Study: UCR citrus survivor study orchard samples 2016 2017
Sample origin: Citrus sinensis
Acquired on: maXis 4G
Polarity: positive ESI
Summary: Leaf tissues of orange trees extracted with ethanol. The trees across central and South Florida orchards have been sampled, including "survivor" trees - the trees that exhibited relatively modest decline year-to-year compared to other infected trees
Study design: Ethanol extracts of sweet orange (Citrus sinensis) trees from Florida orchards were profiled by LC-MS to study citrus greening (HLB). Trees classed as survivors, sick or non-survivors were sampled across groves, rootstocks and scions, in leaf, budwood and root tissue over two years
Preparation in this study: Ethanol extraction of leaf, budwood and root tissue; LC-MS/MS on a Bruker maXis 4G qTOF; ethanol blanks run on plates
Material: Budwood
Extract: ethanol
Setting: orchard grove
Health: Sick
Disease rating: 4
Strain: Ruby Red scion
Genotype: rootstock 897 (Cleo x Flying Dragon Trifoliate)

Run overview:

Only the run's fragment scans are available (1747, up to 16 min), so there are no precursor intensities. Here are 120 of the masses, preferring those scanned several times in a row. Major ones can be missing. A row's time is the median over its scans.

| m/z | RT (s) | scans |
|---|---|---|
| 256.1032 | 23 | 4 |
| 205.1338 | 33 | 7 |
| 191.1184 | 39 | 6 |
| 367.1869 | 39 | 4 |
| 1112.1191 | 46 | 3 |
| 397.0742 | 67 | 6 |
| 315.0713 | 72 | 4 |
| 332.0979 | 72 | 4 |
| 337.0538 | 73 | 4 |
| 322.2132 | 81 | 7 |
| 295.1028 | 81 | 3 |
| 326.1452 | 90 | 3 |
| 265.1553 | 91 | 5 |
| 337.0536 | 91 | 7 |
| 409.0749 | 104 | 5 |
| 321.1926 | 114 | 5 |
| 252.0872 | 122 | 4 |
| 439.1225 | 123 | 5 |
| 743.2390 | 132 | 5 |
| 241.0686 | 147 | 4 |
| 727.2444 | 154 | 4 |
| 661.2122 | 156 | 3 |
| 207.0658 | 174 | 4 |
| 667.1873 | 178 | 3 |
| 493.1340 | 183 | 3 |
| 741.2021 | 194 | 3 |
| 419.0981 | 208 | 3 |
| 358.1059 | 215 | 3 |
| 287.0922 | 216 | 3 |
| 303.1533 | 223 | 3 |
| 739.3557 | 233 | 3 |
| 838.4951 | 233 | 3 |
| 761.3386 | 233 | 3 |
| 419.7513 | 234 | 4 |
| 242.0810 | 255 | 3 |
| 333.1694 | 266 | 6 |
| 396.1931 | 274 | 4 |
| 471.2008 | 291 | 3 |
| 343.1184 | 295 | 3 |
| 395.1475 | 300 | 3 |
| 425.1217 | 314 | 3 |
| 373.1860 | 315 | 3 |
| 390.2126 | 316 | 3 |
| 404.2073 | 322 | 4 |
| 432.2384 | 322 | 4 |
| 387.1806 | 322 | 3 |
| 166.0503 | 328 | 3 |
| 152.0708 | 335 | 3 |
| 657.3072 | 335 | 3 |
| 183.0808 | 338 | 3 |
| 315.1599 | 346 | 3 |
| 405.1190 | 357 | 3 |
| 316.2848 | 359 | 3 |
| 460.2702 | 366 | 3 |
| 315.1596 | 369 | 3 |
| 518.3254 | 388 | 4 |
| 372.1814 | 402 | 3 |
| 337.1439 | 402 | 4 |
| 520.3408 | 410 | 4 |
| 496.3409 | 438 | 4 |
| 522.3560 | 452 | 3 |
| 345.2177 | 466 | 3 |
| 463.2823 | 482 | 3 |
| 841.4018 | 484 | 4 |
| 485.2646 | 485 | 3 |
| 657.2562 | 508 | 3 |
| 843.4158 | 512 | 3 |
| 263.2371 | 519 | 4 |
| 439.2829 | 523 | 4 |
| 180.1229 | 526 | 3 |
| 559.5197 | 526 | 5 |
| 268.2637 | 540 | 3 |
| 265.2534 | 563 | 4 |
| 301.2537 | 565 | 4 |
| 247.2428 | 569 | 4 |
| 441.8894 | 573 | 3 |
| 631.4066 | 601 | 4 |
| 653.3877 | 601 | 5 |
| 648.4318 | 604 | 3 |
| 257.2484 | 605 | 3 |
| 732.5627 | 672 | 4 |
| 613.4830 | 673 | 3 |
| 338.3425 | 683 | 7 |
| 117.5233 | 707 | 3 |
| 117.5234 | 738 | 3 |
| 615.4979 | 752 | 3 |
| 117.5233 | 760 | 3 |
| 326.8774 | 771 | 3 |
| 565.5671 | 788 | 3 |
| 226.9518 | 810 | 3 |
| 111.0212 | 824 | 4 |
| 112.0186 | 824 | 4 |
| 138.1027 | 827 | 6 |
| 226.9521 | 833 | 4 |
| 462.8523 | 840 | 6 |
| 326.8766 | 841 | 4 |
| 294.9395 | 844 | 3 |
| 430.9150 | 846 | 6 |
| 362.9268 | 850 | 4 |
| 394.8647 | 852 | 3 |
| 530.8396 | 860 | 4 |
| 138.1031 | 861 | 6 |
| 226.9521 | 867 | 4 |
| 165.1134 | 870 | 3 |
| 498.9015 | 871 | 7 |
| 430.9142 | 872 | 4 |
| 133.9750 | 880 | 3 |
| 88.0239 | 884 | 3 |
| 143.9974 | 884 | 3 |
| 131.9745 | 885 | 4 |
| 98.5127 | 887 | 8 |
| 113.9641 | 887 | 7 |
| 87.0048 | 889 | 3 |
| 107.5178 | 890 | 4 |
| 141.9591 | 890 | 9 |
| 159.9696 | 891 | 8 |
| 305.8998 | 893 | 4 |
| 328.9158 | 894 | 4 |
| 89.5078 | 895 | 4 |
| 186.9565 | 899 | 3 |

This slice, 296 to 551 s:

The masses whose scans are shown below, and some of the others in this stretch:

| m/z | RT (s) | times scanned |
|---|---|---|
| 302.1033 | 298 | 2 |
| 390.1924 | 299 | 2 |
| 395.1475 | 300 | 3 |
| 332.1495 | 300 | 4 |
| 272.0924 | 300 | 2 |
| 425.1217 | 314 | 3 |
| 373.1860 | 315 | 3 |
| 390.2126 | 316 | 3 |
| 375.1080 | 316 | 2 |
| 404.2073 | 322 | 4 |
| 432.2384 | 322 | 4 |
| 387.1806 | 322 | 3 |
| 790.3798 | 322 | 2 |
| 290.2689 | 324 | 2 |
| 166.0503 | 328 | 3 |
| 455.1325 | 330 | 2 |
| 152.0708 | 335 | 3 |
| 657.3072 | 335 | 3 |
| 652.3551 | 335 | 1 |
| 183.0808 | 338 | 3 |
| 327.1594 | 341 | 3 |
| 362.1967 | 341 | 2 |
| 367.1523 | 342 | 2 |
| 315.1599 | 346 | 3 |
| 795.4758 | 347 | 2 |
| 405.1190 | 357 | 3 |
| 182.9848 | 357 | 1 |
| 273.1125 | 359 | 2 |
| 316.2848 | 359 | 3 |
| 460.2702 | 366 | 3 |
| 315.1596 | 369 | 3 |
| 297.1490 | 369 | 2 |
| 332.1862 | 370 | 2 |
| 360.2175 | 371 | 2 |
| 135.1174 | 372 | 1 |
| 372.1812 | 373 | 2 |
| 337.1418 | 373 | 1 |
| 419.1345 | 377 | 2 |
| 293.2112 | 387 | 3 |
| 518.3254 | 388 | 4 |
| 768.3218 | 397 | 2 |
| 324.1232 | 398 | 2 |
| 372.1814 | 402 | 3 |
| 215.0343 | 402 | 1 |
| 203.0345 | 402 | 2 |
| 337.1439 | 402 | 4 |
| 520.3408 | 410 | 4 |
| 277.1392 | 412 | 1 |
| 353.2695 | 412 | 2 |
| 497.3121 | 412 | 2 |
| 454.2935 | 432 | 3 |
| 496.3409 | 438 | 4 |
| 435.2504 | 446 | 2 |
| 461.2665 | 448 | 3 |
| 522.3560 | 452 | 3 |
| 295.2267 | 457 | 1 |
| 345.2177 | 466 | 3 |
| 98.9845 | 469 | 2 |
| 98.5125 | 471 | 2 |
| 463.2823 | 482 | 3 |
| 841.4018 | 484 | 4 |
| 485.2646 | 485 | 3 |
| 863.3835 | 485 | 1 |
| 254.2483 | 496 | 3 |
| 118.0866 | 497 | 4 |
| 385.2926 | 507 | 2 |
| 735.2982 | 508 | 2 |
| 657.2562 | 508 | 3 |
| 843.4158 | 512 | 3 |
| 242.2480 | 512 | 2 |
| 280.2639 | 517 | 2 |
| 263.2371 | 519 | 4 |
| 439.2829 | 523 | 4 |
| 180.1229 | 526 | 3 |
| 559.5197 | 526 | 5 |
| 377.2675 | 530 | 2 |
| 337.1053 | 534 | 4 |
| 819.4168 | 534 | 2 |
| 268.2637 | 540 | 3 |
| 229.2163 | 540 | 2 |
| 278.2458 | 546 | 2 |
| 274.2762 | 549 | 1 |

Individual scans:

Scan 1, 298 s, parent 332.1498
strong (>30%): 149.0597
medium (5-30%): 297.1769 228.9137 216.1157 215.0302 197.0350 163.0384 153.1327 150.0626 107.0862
Fragments: 149.0597 C9H9O2+, 107.0862 C8H11+. Ion formula C18H22NO5+; adduct and structure open.

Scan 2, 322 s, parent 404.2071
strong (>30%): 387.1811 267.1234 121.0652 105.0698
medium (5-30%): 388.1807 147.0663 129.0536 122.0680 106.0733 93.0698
C22H30NO6+; most likely C22H26O6 as [M+NH4]+. No structure assigned.
Chance of each structure for C22H26O6 [M+NH4]+: Cc1ccc(C2OC3COC(c4ccc(C)cc4)OC3C(C(O)CO)O2)cc1 (47%) | Cc1cccc(C2OC3COC(c4cccc(C)c4)OC3C(C(O)CO)O2)c1 (6%) | Cc1ccccc1C1OC2COC(c3ccccc3C)OC2C(C(O)CO)O1 (5%) | Cc1ccc(C2OCC(C3OC(c4ccc(C)cc4)OC3C(O)CO)O2)cc1 (4%) | other (38%)

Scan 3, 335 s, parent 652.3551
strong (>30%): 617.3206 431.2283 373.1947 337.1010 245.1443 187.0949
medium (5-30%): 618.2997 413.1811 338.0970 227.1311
Losses from the precursor: H2O + NH3 to 617.3206. No confident formula. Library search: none.

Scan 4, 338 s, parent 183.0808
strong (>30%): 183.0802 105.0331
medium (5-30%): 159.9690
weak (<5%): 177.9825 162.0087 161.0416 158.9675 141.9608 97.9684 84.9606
Benzophenone, O=C(c1ccccc1)c1ccccc1; C13H10O, [M+H]+. No standard was run. Likely class: Benzene and substituted derivatives.
Chance of each structure for C13H10O [M+H]+: Benzophenone, O=C(c1ccccc1)c1ccccc1 (92%) | other (8%)

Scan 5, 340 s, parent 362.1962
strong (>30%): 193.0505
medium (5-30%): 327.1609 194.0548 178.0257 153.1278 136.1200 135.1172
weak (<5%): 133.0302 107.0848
C20H28NO5+; most likely C20H24O5 as [M+NH4]+. No structure assigned. Likely class: Coumarins and derivatives.

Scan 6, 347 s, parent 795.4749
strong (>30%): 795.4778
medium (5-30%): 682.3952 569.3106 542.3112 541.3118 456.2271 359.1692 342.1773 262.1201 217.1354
C41H62N8O8, [M+H]+: c1ccccc1CC1NC(=O)C2CCCN2C(=O)C2CCCN2C(=O)C(CC(C)C)NC(=O)C(CC(C)C)NC(=O)C(CC(C)C)NC(=O)CNC(=O)CNC1=O or an isomer (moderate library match). Compound class: Organic acids and derivatives > Carboxylic acids and derivatives.

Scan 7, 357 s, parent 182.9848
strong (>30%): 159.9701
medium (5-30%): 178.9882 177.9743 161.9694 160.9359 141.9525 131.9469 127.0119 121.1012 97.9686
Reads as inorganic or metal-containing ion.

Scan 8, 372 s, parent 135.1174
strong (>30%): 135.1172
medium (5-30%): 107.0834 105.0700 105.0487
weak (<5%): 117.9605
Ion formula C10H15+; adduct and structure open.

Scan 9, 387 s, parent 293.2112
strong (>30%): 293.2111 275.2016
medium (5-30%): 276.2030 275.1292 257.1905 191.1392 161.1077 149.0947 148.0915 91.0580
Ion formula C18H29O3+; adduct and structure open.

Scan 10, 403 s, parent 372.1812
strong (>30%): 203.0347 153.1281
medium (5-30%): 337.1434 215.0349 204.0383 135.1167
C21H26NO5+; most likely C21H22O5 as [M+NH4]+. No structure assigned. Likely class: Coumarins and derivatives.
Chance of each structure for C21H22O5 [M+NH4]+: Epoxybergamottin, CC(=CCOc1c2ccoc2cc2oc(=O)ccc12)CCC1OC1(C)C (17%) | other (83%)

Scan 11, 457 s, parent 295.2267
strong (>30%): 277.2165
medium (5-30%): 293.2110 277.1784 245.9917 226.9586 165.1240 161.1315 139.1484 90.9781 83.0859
Fragments: 277.2165 C18H29O2+, 139.1484 C10H19+, 83.0859 C6H11+. C18H31O3+; most likely C18H30O3 as [M+H]+. No structure assigned.
Chance of each structure for C18H30O3 [M+H]+: 8-(5-hexylfuran-2-yl)octanoic acid, CCCCCCc1ccc(CCCCCCCC(=O)O)o1 (25%) | other (75%)

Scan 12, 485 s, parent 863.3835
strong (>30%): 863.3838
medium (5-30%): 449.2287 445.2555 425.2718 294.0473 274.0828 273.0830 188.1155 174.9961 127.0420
Ion formula probably C45H60NaO15+. This ion alone may not settle the call.

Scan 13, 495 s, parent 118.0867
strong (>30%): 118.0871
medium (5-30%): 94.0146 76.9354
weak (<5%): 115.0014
Ion formula C5H12NO2+; adduct and structure open.

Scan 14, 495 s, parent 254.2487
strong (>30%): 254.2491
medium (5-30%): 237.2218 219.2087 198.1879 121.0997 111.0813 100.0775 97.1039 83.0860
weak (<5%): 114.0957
Losses from the precursor: NH3 to 237.2218. Assigned product ions: 237.2218 C16H29O+, 111.0813 C7H11O+, 83.0860 C6H11+. A weak lead: FA 16:1 amide, C16H31NO, [M+H]+.

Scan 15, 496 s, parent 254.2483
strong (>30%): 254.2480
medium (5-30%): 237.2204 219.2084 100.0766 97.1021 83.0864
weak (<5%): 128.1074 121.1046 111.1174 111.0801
Fragment formulas: 111.0801 C7H11O+, 100.0766 C5H10NO+, 97.1021 C7H13+, 83.0864 C6H11+. Probably FA 16:1 amide, C16H31NO, as [M+H]+.

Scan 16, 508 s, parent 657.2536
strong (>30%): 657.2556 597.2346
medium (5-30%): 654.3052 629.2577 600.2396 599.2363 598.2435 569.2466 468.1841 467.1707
Losses from the precursor: CO to 629.2577, C2H4O2 to 597.2346. No confident formula. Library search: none.

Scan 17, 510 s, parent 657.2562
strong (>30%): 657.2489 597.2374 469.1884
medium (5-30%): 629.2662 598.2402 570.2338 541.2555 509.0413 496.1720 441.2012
Losses from the precursor: C2H4O2 to 597.2374. No confident formula. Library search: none.

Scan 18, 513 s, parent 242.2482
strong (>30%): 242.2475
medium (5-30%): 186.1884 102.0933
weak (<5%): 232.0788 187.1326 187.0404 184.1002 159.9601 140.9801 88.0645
Ion formula probably C15H32NO+. A better scan would help confirm this.

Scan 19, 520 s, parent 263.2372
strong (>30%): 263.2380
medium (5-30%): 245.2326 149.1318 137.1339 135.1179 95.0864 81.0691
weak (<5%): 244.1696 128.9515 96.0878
Ion formula C18H31O+; adduct and structure open.

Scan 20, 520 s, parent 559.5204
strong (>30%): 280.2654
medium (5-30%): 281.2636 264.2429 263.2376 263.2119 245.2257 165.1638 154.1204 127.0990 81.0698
Ion formula probably C36H67N2O2+.

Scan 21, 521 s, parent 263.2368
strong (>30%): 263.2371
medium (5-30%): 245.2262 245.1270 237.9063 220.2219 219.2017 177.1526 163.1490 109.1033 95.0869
Losses from the precursor: H2O to 245.2262. Fragment formulas: 245.2262 C18H29+, 163.1490 C12H19+. Ion formula C18H31O+; adduct and structure open.

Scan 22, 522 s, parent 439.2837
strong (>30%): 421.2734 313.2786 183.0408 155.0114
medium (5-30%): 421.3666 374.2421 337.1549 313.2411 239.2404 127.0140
Losses from the precursor: H2O to 421.2734. C21H44O7P+; most likely C21H43O7P as [M+H]+. No structure assigned.

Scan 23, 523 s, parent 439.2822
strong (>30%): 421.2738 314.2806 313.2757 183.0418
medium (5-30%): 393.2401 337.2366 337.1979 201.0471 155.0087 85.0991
Losses from the precursor: H2O to 421.2738, C2H6O to 393.2401. Assigned product ions: 421.2738 C21H42O6P+, 393.2401 C19H38O6P+, 337.2366 C20H33O4+, 313.2757 C19H37O3+, 183.0418 C5H12O5P+. Ion formula probably C21H44O7P+. Likely class: Glycerophospholipids.
Chance of each structure for C21H43O7P [M+H]+: CCCCCCCCCCCCCCCC(=O)OCC(O)COP(=O)(O)OCC (38%) | CCCCCCCCCCCCCCCC(=O)OCC(O)COP(=O)(OC)OC (9%) | other (53%)

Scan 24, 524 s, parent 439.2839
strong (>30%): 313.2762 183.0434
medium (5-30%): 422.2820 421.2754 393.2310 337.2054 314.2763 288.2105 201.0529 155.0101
Losses from the precursor: H2O to 421.2754. Assigned ions: 313.2762 C19H37O3+, 201.0529 C5H14O6P+, 183.0434 C5H12O5P+, 155.0101 C3H8O5P+. [M+H]+ of C21H43O7P; a weak lead is CCCCCCCCCCCCCCCC(=O)OCC(O)COP(=O)(O)OCC or something close to it. Likely class: Glycerophospholipids.

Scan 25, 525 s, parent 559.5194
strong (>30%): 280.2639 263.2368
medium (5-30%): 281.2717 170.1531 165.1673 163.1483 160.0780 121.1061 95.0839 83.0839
Probably FA 18:2 amide, C18H33NO, as [2M+H]+. This ion alone may not settle the call.

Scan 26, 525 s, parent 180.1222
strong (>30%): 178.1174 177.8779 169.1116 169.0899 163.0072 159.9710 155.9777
Ion formula probably C6H15N5Na+. Some main peaks are unassigned, so the spectrum may be mixed.

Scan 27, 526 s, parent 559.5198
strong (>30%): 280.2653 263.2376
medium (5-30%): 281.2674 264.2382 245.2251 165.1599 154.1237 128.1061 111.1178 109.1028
Ion formula probably C36H67N2O2+.

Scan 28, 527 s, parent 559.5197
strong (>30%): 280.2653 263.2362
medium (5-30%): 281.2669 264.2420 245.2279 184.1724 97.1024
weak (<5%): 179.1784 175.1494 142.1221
Probably FA 18:2 amide, C18H33NO, as [2M+H]+. This ion alone may not settle the call.

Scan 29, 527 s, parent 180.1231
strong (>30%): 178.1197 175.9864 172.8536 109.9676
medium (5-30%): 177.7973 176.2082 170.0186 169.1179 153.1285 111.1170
By mass alone: 111.1170 C8H15+. No confident formula. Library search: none.

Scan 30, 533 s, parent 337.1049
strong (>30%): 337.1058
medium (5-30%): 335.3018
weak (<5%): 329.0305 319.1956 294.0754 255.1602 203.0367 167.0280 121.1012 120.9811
Ion formula probably C18H18NaO5+. A better scan would help confirm this.

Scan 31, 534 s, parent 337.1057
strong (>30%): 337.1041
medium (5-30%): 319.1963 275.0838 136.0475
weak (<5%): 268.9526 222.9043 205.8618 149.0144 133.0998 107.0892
Ion formula probably C18H18NaO5+. A better scan would help confirm this.

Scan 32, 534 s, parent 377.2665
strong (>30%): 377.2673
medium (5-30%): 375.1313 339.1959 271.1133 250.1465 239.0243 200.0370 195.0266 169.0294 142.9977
Ion formula C21H38NaO4+; adduct and structure open. This ion alone may not settle the call.

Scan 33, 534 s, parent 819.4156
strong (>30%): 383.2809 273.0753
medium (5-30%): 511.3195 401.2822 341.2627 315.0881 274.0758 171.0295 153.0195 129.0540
Ion formula probably C43H63O15+. A better scan would help confirm this.
Chance of each structure for C43H62O15 [M+H]+: CCCCCCCCCCCCCCCC(=O)OCC1OC(Oc2cc(O)c3c(c2)OC(c2ccc(O)cc2)CC3=O)C(OC2OC(C)C(O)C(O)C2O)C(O)C1O (23%) | other (77%)

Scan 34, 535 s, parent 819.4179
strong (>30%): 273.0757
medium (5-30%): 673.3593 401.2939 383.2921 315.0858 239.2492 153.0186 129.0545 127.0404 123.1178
Losses from the precursor: C6H10O4 to 673.3593. C43H63O15+; most likely C43H62O15 as [M+H]+. No structure assigned.
Chance of each structure for C43H62O15 [M+H]+: CCCCCCCCCCCCCCCC(=O)OCC1OC(Oc2cc(O)c3c(c2)OC(c2ccc(O)cc2)CC3=O)C(OC2OC(C)C(O)C(O)C2O)C(O)C1O (32%) | other (68%)

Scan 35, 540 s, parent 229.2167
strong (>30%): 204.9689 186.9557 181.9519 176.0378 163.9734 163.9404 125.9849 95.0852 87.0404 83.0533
Ion formula probably C14H29O2+.

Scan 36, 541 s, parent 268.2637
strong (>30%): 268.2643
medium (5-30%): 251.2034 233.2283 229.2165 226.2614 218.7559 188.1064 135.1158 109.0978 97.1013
Ion formula probably C17H34NO+.

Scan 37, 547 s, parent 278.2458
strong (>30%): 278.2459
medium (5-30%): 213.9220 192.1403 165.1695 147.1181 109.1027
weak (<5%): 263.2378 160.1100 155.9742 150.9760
Ion formula probably C16H33NNaO+. This ion alone may not settle the call.

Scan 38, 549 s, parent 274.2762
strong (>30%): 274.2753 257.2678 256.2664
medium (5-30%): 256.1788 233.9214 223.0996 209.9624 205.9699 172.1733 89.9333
Losses from the precursor: H2O to 256.2664. Ion formula probably C16H36NO2+. A better scan would help confirm this.

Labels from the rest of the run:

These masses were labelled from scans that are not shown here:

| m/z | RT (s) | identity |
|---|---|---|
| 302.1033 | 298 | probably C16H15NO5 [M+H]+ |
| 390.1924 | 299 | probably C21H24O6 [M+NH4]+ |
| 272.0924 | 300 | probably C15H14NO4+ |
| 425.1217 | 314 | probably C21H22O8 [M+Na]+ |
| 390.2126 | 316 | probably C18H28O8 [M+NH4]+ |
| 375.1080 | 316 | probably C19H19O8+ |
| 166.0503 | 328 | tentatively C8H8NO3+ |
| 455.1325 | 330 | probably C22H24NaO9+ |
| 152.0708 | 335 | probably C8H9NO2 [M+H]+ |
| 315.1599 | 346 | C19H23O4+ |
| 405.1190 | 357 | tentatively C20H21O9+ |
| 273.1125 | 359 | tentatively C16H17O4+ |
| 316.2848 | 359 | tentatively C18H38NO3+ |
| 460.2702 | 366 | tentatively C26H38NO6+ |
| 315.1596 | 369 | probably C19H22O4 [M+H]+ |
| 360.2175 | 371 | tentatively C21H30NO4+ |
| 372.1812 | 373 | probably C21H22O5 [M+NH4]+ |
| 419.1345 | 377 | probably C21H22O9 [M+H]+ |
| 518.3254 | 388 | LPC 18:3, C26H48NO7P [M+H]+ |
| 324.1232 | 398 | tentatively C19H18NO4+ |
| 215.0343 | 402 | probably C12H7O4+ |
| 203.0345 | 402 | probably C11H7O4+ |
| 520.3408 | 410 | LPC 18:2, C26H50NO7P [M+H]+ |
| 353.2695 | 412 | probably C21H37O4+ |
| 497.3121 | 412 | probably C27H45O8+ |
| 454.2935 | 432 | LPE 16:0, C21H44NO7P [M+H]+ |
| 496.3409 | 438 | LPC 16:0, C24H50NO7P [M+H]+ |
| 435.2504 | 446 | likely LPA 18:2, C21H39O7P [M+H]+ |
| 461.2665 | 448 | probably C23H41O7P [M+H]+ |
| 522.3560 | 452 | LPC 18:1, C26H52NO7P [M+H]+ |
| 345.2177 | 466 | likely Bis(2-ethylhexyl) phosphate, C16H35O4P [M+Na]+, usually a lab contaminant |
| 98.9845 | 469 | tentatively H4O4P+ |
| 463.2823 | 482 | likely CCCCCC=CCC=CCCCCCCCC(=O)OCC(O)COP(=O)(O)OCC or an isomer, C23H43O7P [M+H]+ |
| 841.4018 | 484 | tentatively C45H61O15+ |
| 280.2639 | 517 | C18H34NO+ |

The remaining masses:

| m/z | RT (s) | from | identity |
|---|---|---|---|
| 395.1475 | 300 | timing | probably [M+Na]+ of the molecule that gives 390.1924 (C21H24O6) |
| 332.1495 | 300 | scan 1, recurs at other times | C18H22NO5+ (perhaps background, or a peak's tail) |
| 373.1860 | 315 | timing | probably [M+H]+ of the molecule that gives 390.2126 (C18H28O8) |
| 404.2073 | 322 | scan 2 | probably C22H26O6 [M+NH4]+ |
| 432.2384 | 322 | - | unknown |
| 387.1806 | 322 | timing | probably [M+H]+ of the molecule that gives 404.2073 (C22H26O6) |
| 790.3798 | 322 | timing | probably [2M+NH4]+ of the molecule that gives 404.2073 (C22H26O6) |
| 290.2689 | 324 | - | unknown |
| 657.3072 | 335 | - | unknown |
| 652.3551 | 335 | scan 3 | unknown |
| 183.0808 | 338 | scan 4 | Benzophenone, C13H10O [M+H]+, usually a lab contaminant |
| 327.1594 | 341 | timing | probably [M+H-H2O]+ of the molecule that gives 362.1967 (C20H24O5) |
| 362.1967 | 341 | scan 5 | probably C20H24O5 [M+NH4]+ |
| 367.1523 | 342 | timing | probably [M+Na]+ of the molecule that gives 362.1967 (C20H24O5) |
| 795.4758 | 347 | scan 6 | tentatively CC(C)CC1NC(=O)CNC(=O)CNC(=O)C(Cc2ccccc2)NC(=O)C2CCCN2C(=O)C2CCCN2C(=O)C(CC(C)C)NC(=O)C(CC(C)C)NC1=O or an isomer, C41H62N8O8 [M+H]+ |
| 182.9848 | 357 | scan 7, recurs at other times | probably an inorganic or metal-containing ion (perhaps background, or a peak's tail) |
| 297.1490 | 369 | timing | probably [M+H-H2O]+ of the molecule that gives 315.1596 (C19H22O4) |
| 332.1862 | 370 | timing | probably [M+NH4]+ of the molecule that gives 315.1596 (C19H22O4) |
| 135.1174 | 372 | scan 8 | probably C10H15+ |
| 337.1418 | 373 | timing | probably [M+Na]+ of the molecule that gives 315.1596 (C19H22O4) |
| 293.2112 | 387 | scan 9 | C18H29O3+ |
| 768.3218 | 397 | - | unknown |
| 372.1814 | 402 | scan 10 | probably C21H22O5 [M+NH4]+ |
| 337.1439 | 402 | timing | probably [M+H-H2O]+ of the molecule that gives 372.1814 (C21H22O5) |
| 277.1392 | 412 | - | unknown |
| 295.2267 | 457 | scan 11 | probably C18H30O3 [M+H]+ |
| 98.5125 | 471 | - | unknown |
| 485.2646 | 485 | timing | probably [M+Na]+ of the molecule that gives 463.2823 (likely CCCCCC=CCC=CCCCCCCCC(=O)OCC(O)COP(=O)(O)OCC or an isomer) |
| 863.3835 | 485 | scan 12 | tentatively C45H60NaO15+ |
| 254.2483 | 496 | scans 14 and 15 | likely FA 16:1 amide, C16H31NO [M+H]+, usually a lab contaminant |
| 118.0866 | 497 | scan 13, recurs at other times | probably C5H12NO2+ (perhaps background, or a peak's tail) |
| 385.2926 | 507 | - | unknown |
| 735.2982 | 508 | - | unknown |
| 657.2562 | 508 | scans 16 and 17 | unknown |
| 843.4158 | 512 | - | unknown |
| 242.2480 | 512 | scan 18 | tentatively C15H32NO+ |
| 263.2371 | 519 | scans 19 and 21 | probably C18H31O+ |
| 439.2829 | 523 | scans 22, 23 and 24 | tentatively CCCCCCCCCCCCCCCC(=O)OCC(O)COP(=O)(O)OCC or an isomer, C21H43O7P [M+H]+ |
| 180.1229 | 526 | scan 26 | tentatively C6H15N5Na+ (the spectrum may be mixed) |
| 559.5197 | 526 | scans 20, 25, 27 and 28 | likely FA 18:2 amide, C18H33NO [2M+H]+ |
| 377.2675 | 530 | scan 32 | probably C21H38NaO4+ |
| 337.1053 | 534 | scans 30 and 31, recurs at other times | tentatively C18H18NaO5+ (perhaps background, or a peak's tail) |
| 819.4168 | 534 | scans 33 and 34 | probably C43H62O15 [M+H]+ |
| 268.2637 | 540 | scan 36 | tentatively C17H34NO+ |
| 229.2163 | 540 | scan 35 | tentatively C14H29O2+ |
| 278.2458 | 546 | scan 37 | tentatively C16H33NNaO+ |
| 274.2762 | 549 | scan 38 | tentatively C16H36NO2+ |

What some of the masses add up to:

- At 299 s, 2 masses probably come from one molecule, C21H24O6: 390.1924 [M+NH4]+ and 395.1475 [M+Na]+.
- At 316 s, 2 masses probably come from one molecule, C18H28O8: 390.2126 [M+NH4]+ and 373.1860 [M+H]+.
- At 322 s, 3 masses probably come from one molecule, C22H26O6: 404.2073 [M+NH4]+, 387.1806 [M+H]+ and 790.3798 [2M+NH4]+.
- At 341 s, 3 masses probably come from one molecule, C20H24O5: 362.1967 [M+NH4]+, 367.1523 [M+Na]+ and 327.1594 [M+H-H2O]+.
- At 369 s, 4 masses probably come from one molecule, C19H22O4: 315.1596 [M+H]+, 337.1418 [M+Na]+, 332.1862 [M+NH4]+ and 297.1490 [M+H-H2O]+.
- At 402 s, 2 masses probably come from one molecule, C21H22O5: 372.1814 [M+NH4]+ and 337.1439 [M+H-H2O]+.
- At 482 s, 2 masses probably come from one molecule, likely CCCCCC=CCC=CCCCCCCCC(=O)OCC(O)COP(=O)(O)OCC or an isomer (C23H43O7P): 463.2823 [M+H]+ and 485.2646 [M+Na]+.